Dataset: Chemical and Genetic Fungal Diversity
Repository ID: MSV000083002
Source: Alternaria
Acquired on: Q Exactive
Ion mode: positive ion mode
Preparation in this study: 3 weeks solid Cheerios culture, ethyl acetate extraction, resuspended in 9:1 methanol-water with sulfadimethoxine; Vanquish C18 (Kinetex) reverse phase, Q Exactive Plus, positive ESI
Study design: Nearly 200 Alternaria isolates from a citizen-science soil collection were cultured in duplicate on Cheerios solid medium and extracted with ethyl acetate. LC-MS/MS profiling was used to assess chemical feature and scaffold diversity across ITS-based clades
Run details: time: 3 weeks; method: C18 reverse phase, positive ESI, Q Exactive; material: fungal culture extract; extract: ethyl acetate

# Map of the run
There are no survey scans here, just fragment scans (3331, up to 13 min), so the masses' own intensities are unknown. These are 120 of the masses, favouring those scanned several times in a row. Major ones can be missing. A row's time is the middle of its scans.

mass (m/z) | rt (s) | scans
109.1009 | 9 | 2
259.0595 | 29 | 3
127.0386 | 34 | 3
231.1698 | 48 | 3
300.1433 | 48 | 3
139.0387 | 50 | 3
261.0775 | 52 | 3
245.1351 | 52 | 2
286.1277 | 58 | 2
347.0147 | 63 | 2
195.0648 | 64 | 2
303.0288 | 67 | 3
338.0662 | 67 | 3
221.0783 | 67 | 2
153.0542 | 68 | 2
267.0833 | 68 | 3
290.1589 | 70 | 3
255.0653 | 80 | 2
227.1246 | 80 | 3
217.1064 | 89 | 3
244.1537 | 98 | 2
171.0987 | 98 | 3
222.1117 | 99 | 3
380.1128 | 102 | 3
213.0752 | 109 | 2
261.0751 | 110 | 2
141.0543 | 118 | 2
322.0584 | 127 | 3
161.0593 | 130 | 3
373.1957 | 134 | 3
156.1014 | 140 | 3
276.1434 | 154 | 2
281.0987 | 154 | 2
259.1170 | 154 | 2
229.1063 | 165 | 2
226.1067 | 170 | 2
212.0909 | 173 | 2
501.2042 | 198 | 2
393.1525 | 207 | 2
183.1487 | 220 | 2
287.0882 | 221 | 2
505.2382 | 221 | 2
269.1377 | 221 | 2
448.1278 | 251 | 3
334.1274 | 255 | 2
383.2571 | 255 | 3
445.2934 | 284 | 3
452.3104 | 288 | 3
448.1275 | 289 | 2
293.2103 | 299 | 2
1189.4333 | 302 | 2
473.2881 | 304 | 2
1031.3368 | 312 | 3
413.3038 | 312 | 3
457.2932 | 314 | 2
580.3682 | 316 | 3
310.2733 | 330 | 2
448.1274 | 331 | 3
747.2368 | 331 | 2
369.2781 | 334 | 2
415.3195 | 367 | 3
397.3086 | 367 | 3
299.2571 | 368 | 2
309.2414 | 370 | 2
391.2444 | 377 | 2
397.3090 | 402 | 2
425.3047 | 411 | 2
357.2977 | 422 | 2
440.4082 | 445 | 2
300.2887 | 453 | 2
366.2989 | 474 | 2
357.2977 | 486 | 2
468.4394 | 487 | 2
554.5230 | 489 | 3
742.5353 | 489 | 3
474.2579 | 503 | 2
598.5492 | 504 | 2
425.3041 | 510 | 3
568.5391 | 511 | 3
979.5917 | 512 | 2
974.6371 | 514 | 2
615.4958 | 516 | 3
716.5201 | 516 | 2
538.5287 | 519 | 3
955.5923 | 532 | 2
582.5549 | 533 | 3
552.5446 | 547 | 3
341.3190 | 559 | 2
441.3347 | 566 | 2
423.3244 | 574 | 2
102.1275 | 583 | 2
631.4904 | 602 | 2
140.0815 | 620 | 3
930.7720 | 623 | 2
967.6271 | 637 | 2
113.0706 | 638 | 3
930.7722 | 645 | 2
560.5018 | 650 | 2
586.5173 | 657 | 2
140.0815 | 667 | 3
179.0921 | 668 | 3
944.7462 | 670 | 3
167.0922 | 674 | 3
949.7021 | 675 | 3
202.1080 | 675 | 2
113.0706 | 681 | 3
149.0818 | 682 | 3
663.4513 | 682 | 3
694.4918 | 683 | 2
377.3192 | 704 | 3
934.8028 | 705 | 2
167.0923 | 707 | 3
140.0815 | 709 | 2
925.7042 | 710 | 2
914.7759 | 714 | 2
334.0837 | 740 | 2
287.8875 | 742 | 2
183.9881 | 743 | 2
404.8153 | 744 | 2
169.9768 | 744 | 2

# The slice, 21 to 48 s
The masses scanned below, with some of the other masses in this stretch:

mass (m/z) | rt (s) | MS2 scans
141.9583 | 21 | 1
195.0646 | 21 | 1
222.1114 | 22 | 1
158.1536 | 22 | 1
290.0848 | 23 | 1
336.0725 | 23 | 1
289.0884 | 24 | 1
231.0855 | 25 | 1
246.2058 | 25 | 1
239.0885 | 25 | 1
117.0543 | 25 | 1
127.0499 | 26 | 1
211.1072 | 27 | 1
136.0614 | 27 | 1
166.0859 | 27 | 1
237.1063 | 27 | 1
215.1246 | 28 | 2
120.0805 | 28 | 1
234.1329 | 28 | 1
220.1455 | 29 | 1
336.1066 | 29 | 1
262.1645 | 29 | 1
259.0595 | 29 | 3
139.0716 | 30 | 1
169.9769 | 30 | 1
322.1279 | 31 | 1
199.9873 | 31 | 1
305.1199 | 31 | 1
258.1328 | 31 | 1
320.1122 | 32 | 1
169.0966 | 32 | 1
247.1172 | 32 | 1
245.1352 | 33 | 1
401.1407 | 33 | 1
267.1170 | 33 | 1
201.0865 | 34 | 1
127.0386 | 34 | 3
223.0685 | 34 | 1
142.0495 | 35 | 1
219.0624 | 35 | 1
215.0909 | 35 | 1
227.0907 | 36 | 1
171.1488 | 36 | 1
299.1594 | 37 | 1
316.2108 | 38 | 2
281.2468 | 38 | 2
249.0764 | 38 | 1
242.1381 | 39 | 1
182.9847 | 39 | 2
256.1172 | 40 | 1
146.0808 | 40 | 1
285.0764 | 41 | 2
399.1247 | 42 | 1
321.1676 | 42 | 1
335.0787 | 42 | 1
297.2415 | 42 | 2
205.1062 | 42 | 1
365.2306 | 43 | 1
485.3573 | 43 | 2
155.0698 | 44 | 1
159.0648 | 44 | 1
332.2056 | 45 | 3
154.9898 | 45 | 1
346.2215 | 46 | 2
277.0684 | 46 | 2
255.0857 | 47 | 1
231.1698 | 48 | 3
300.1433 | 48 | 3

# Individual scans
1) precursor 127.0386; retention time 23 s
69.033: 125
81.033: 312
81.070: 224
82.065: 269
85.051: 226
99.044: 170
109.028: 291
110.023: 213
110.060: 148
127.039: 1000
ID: Losses from the precursor: H2O to 109.028, CO to 99.044, CH2O2 to 81.033. Low-mass fragments fit 109.028 C6H5O2+, 99.044 C5H7O2+, 81.033 C5H5O+, 69.033 C4H5O+.

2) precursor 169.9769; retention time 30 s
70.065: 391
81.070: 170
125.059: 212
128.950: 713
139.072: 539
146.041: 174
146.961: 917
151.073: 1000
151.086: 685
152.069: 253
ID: Reads as iron adduct ion (FeC4H6N2O2+). This scan alone may not settle the call.

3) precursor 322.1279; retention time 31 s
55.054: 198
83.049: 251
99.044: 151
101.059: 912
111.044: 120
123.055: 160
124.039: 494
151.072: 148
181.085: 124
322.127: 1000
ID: Best ion formula, uncertain: C16H20NO6+.
Peak formulas, by exact mass:
322.127 = C16H20NO6+ (precursor)
181.085 = C10H13O3+ (C6H7NO3 lost)
124.039 = C6H6NO2+ (C10H14O4 lost)
111.044 = C6H7O2+
101.059 = C5H9O2+
99.044 = C5H7O2+
83.049 = C5H7O+
55.054 = C4H7+

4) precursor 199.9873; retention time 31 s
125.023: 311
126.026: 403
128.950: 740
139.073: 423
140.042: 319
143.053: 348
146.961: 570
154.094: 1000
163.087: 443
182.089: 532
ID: Reads as iron adduct ion (FeC5H8N2O3+). This scan alone may not settle the call.

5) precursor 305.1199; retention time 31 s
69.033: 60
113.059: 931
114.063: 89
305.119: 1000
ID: Best ion formula, uncertain: C11H22NaO8+. This ion alone may not settle the call.
Peak formulas, by exact mass:
305.119 = C11H22NaO8+ (precursor)
113.059 = C6H9O2+
69.033 = C4H5O+

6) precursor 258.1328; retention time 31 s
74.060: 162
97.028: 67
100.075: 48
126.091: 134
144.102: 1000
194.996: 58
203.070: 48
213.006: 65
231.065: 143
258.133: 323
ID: The ion is C12H20NO5+.
Peak formulas, by exact mass:
258.133 = C12H20NO5+ (precursor)
144.102 = C7H14NO2+ (C5H6O3 lost)
126.091 = C7H12NO+ (C5H8O4 lost)
100.075 = C5H10NO+ (C7H10O4 lost)
97.028 = C5H5O2+ (C7H15NO3 lost)
74.060 = C3H8NO+ (C9H12O4 lost)

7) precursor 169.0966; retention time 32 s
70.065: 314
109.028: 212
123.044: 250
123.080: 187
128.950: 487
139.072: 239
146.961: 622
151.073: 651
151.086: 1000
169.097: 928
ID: Best ion formula, uncertain: C8H13N2O2+.
Peak formulas, by exact mass:
169.097 = C8H13N2O2+ (precursor)
151.086 = C8H11N2O+ (H2O lost)
123.044 = C7H7O2+ (CH6N2 lost)
109.028 = C6H5O2+ (C2H8N2 lost)
70.065 = C4H8N+ (C4H5NO2 lost)

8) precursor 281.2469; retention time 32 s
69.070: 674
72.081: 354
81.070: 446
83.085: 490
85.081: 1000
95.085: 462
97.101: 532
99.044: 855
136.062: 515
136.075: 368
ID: Low-mass fragments fit 99.044 C5H7O2+, 97.101 C7H13+, 95.085 C7H11+, 83.085 C6H11+, 81.070 C6H9+, 72.081 C4H10N+, 69.070 C5H9+.

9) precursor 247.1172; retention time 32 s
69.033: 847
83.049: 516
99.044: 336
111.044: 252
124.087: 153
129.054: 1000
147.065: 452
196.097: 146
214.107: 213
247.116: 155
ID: Best ion formula, uncertain: C11H19O6+.
Candidates for C11H20O7 [M+H-H2O]+, with the chance of each:
2,3,4,5,6-pentahydroxyhexyl 2-methylbut-2-enoate, CC=C(C)C(=O)OCC(O)C(O)C(O)C(O)CO: 0.16
not listed: 0.84
Peak formulas, by exact mass:
247.116 = C11H19O6+ (precursor)
147.065 = C6H11O4+ (C5H8O2 lost)
129.054 = C6H9O3+ (C5H10O3 lost)
111.044 = C6H7O2+ (C5H12O4 lost)
99.044 = C5H7O2+ (C6H12O4 lost)
83.049 = C5H7O+ (C6H12O5 lost)
69.033 = C4H5O+ (C7H14O5 lost)

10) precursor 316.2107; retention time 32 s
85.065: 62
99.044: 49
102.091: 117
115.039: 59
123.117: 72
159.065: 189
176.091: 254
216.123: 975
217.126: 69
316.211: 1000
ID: Tentatively COC(=O)CCC(=O)OCCN1C(C)(C)CC(O)CC1(C)C (C16H29NO5, [M+H]+).
Candidates for C16H29NO5 [M+H]+, with the chance of each:
COC(=O)CCC(=O)OCCN1C(C)(C)CC(O)CC1(C)C: 0.64
C=C(CC(=O)OC)OOCCN1C(C)(C)CC(O)CC1(C)C: 0.06
COC(=O)CCC(=O)OCCN1C(C)(C)CCC(O)C1(C)C: 0.03
not listed: 0.27
Peak formulas, by exact mass:
316.211 = C16H30NO5+ (precursor)
216.123 = C10H18NO4+ (C6H12O lost)
176.091 = C7H14NO4+ (C9H16O lost)
159.065 = C7H11O4+ (C9H19NO lost)
123.117 = C9H15+ (C7H15NO5 lost)
115.039 = C5H7O3+
102.091 = C5H12NO+
99.044 = C5H7O2+
85.065 = C5H9O+

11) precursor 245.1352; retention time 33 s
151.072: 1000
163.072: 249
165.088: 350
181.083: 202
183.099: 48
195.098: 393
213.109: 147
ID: Best ion formula, uncertain: C8H17N6O3+. This scan alone may not settle the call.
Candidates for C8H16N6O3 [M+H]+, with the chance of each:
COCNc1nc(NCO)nc(NCOC)n1: 0.21
COCN(COC)c1nc(N)nc(NCO)n1: 0.10
not listed: 0.69
Peak formulas, by exact mass:
213.109 = C7H13N6O2+ (CH4O lost)
195.098 = C7H11N6O+
183.099 = C6H11N6O+ (C2H6O2 lost)
181.083 = C6H9N6O+
165.088 = C6H9N6+
163.072 = C6H7N6+

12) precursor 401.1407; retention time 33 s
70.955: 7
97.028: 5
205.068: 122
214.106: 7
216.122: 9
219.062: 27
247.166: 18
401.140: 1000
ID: Candidate ion formulas, none certain: C16H26NaO10+, score 0.70. Top candidate: [M+Na]+ of C16H26O10. If C16H26NaO10+: peaks explained: 219.062 C10H12NaO4+, 205.068 C6H14NaO6+, 97.028 C5H5O2+.

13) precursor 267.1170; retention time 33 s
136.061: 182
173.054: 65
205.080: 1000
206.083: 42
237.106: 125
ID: Ion C8H16N6NaO3+, likely [M+Na]+ of C8H16N6O3; structure open.
Candidates for C8H16N6O3 [M+Na]+, with the chance of each:
COCN(COC)c1nc(N)nc(NCO)n1: 0.47
COCNc1nc(NCO)nc(NCOC)n1: 0.10
COCNc1nc(N)nc(N(CO)COC)n1: 0.05
not listed: 0.38
Peak formulas, by exact mass:
237.106 = C7H14N6NaO2+ (CH2O lost)
205.080 = C6H10N6NaO+ (C2H6O2 lost)
136.061 = C5H6N5+

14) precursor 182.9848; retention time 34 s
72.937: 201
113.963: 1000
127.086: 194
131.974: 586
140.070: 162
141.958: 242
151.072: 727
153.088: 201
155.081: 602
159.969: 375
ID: Reads as iron adduct ion (FeC5H7N2O2+). This scan alone may not settle the call.

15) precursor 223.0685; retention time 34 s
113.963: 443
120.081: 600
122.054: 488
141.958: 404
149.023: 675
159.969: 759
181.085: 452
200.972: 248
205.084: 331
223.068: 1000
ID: The ion is C8H12N2NaO4+. This ion alone may not settle the call.

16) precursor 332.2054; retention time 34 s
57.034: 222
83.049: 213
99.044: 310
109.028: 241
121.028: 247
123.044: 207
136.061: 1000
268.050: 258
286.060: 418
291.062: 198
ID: Ion C16H30NO6+, likely [M+NH4]+ of C16H26O6; structure open. This scan alone may not settle the call.
Peak formulas, by exact mass:
123.044 = C7H7O2+
121.028 = C7H5O2+
109.028 = C6H5O2+
99.044 = C5H7O2+
83.049 = C5H7O+
57.034 = C3H5O+

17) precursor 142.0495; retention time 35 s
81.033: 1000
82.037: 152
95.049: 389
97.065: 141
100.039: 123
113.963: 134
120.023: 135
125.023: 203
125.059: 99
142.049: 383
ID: The ion is C6H8NO3+. This scan alone may not settle the call.
Peak formulas, by exact mass:
142.049 = C6H8NO3+ (precursor)
125.023 = C6H5O3+ (NH3 lost)
100.039 = C4H6NO2+ (C2H2O lost)
81.033 = C5H5O+ (CH3NO2 lost)

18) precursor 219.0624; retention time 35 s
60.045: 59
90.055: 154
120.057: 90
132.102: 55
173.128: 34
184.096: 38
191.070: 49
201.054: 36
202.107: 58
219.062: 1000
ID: Low-mass fragments fit 90.055 C3H8NO2+, 60.045 C2H6NO+.

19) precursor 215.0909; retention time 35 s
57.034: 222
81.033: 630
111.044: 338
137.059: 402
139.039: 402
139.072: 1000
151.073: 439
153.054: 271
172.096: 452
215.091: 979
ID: Ion C10H15O5+, likely [M+H]+ of C10H14O5; structure open.
Peak formulas, by exact mass:
215.091 = C10H15O5+ (precursor)
153.054 = C8H9O3+ (C2H6O2 lost)
139.039 = C7H7O3+ (C3H8O2 lost)
137.059 = C8H9O2+ (C2H6O3 lost)
111.044 = C6H7O2+ (C4H8O3 lost)
81.033 = C5H5O+ (C5H10O4 lost)
57.034 = C3H5O+ (C7H10O4 lost)

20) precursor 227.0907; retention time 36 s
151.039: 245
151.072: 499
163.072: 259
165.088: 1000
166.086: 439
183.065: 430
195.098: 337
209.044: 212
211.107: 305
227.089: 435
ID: Unknown.

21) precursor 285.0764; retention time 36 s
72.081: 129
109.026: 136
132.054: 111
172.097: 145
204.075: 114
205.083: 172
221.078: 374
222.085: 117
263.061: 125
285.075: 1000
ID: Low-mass fragments fit 72.081 C4H10N+.

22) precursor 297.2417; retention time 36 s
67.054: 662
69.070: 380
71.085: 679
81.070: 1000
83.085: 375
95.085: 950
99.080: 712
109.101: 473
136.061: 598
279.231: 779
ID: Tentatively the lipid FA 18:2;O (C18H32O3, [M+H]+).
Peak formulas, by exact mass:
279.231 = C18H31O2+ (H2O lost)
109.101 = C8H13+ (C10H20O3 lost)
99.080 = C6H11O+ (C12H22O2 lost)
95.085 = C7H11+
83.085 = C6H11+
81.070 = C6H9+
71.085 = C5H11+
69.070 = C5H9+
67.054 = C5H7+

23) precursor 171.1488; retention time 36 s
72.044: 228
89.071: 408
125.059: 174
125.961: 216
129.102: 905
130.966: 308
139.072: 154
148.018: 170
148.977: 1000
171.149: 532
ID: Ion C9H19N2O+, likely [M+H]+ of C9H18N2O; structure open.

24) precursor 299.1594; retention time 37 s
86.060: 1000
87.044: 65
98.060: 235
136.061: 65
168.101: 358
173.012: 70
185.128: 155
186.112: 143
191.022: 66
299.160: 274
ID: Best ion formula, uncertain: C14H23N2O5+.
Peak formulas, by exact mass:
299.160 = C14H23N2O5+ (precursor)
186.112 = C9H16NO3+ (C5H7NO2 lost)
185.128 = C9H17N2O2+ (C5H6O3 lost)
168.101 = C9H14NO2+ (C5H9NO3 lost)
98.060 = C5H8NO+
87.044 = C4H7O2+
86.060 = C4H8NO+

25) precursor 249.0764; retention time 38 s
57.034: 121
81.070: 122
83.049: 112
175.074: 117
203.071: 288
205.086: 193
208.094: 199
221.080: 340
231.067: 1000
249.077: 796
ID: Losses from the precursor: H2O to 231.067, CH2O2 to 203.071. Low-mass fragments fit 83.049 C5H7O+, 81.070 C6H9+, 57.034 C3H5O+.

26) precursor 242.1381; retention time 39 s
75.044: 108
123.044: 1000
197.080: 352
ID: Ion C12H20NO4+, likely [M+NH4]+ of C12H16O4; structure open.
Peak formulas, by exact mass:
197.080 = C10H13O4+ (C2H7N lost)
123.044 = C7H7O2+ (C5H13NO2 lost)
75.044 = C3H7O2+ (C9H13NO2 lost)

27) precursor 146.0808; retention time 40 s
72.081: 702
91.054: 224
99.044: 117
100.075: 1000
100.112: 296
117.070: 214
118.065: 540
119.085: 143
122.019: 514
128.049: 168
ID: Ion C6H12NO3+, likely [M+H]+ of C6H11NO3; structure open.

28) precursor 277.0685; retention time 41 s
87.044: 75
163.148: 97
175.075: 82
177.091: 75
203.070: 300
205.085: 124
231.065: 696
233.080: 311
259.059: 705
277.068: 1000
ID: Low-mass fragments fit 87.044 C4H7O2+.

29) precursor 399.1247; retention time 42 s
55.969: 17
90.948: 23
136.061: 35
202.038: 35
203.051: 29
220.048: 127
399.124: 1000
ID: Ion C16H24NaO10+, likely [M+Na]+ of C16H24O10; structure open. This scan alone may not settle the call.

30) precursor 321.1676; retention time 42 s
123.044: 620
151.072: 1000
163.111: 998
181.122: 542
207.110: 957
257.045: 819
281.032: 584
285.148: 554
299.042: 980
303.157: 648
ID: Losses from the precursor: H2O to 303.157. Low-mass fragments fit 163.111 C11H15O+, 123.044 C7H7O2+.

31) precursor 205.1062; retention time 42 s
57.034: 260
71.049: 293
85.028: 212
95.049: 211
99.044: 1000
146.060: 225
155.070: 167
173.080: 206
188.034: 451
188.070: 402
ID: The ion is C9H17O5+.
Peak formulas, by exact mass:
173.080 = C8H13O4+ (CH4O lost)
155.070 = C8H11O3+
99.044 = C5H7O2+ (C4H10O3 lost)
95.049 = C6H7O+
85.028 = C4H5O2+ (C5H12O3 lost)
71.049 = C4H7O+ (C5H10O4 lost)
57.034 = C3H5O+ (C6H12O4 lost)

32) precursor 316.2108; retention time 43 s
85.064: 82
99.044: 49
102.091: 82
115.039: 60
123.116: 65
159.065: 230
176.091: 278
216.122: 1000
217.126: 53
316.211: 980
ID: Tentatively COC(=O)CCC(=O)OCCN1C(C)(C)CC(O)CC1(C)C (C16H29NO5, [M+H]+).
Candidates for C16H29NO5 [M+H]+, with the chance of each:
COC(=O)CCC(=O)OCCN1C(C)(C)CC(O)CC1(C)C: 0.65
C=C(CC(=O)OC)OOCCN1C(C)(C)CC(O)CC1(C)C: 0.06
COC(=O)CCC(=O)OCCN1C(C)(C)CCC(O)C1(C)C: 0.03
not listed: 0.26
Peak formulas, by exact mass:
316.211 = C16H30NO5+ (precursor)
216.122 = C10H18NO4+ (C6H12O lost)
176.091 = C7H14NO4+ (C9H16O lost)
159.065 = C7H11O4+ (C9H19NO lost)
123.116 = C9H15+ (C7H15NO5 lost)
115.039 = C5H7O3+
102.091 = C5H12NO+
99.044 = C5H7O2+
85.064 = C5H9O+

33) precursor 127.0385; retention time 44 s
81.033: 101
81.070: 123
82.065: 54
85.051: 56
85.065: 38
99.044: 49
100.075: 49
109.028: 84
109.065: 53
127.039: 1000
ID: The ion is C6H7O3+.

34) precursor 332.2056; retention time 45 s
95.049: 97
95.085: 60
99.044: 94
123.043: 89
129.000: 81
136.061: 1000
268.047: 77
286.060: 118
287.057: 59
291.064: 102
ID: Best ion formula, uncertain: C16H30NO6+. This scan alone may not settle the call.

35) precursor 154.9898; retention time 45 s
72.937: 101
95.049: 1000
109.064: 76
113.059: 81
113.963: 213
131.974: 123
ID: Reads as iron adduct ion (FeC4H7N2O+). This scan alone may not settle the call.

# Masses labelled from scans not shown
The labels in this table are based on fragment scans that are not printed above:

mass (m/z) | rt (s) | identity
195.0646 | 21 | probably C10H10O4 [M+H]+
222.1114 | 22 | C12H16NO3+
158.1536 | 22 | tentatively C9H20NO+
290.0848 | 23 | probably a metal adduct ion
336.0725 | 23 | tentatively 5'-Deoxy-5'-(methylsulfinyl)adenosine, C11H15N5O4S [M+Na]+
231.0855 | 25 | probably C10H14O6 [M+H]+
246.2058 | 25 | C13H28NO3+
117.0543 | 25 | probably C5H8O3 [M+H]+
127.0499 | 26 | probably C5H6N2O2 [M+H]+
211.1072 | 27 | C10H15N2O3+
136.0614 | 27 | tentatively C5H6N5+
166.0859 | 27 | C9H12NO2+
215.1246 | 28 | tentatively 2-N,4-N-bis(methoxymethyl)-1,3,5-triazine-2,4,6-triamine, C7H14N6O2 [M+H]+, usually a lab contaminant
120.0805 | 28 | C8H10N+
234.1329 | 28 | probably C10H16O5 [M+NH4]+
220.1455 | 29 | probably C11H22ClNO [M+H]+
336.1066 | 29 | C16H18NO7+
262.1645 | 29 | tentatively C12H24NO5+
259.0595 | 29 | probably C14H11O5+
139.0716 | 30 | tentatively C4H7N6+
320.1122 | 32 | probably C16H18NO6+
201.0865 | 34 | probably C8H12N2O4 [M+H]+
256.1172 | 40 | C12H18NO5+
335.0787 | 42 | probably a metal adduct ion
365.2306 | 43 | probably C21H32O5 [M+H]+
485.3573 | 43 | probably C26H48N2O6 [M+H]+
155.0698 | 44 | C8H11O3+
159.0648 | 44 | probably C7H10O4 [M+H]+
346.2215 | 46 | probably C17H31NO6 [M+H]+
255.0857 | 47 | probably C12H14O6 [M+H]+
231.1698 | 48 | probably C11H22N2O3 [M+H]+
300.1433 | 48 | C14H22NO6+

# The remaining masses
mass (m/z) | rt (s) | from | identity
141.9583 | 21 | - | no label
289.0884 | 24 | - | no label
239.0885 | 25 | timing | probably [M+Na]+ of the molecule that gives 234.1329 (C10H16O5)
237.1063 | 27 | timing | probably [M+Na]+ of the molecule that gives 215.1246 (C7H14N6O2), usually a lab contaminant
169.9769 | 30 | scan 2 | probably an iron adduct ion
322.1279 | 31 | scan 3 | tentatively C16H20NO6+
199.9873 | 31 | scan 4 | probably an iron adduct ion
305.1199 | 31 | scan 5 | tentatively C11H22NaO8+
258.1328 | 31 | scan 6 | C12H20NO5+
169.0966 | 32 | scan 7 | tentatively C8H13N2O2+
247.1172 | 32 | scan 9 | tentatively C11H19O6+
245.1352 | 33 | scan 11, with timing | probably [M+H]+ of the molecule that gives 267.1170 (C8H16N6O3)
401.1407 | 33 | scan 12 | no label
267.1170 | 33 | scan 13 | probably C8H16N6O3 [M+Na]+
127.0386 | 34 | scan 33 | probably C6H7O3+
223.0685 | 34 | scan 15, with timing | probably [M+Na]+ of the molecule that gives 201.0865 (C8H12N2O4)
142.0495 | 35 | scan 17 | probably C6H8NO3+
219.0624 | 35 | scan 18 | no label
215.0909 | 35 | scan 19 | probably C10H14O5 [M+H]+
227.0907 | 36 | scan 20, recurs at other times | no label (perhaps background, or a peak's tail)
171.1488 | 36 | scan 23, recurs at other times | probably C9H18N2O [M+H]+ (perhaps background, or a peak's tail)
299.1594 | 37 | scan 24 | tentatively C14H23N2O5+
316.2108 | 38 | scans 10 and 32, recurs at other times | tentatively COC(=O)CCC(=O)OCCN1C(C)(C)CC(O)CC1(C)C, C16H29NO5 [M+H]+, usually a lab contaminant (perhaps background, or a peak's tail)
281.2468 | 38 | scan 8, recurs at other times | no label (perhaps background, or a peak's tail)
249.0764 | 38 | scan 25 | no label
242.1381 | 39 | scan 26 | probably C12H16O4 [M+NH4]+
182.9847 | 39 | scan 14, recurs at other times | probably an iron adduct ion (perhaps background, or a peak's tail)
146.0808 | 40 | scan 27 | probably C6H11NO3 [M+H]+
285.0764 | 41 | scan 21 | no label
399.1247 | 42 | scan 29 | probably C16H24O10 [M+Na]+
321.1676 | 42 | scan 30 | no label
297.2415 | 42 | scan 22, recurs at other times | tentatively FA 18:2;O, C18H32O3 [M+H]+ (perhaps background, or a peak's tail)
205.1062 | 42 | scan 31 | C9H17O5+
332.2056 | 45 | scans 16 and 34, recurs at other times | probably C16H26O6 [M+NH4]+ (perhaps background, or a peak's tail)
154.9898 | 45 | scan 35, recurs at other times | probably an iron adduct ion (perhaps background, or a peak's tail)
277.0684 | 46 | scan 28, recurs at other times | no label (perhaps background, or a peak's tail)

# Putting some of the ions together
- At 28 s, 2 masses probably come from one molecule, tentatively 2-N,4-N-bis(methoxymethyl)-1,3,5-triazine-2,4,6-triamine (C7H14N6O2), usually a lab contaminant: 215.1246 [M+H]+ and 237.1063 [M+Na]+.
- At 28 s, 2 masses probably come from one molecule, C10H16O5: 234.1329 [M+NH4]+ and 239.0885 [M+Na]+.
- At 33 s, 2 masses probably come from one molecule, C8H16N6O3: 267.1170 [M+Na]+ and 245.1352 [M+H]+.
- At 34 s, 2 masses probably come from one molecule, C8H12N2O4: 201.0865 [M+H]+ and 223.0685 [M+Na]+.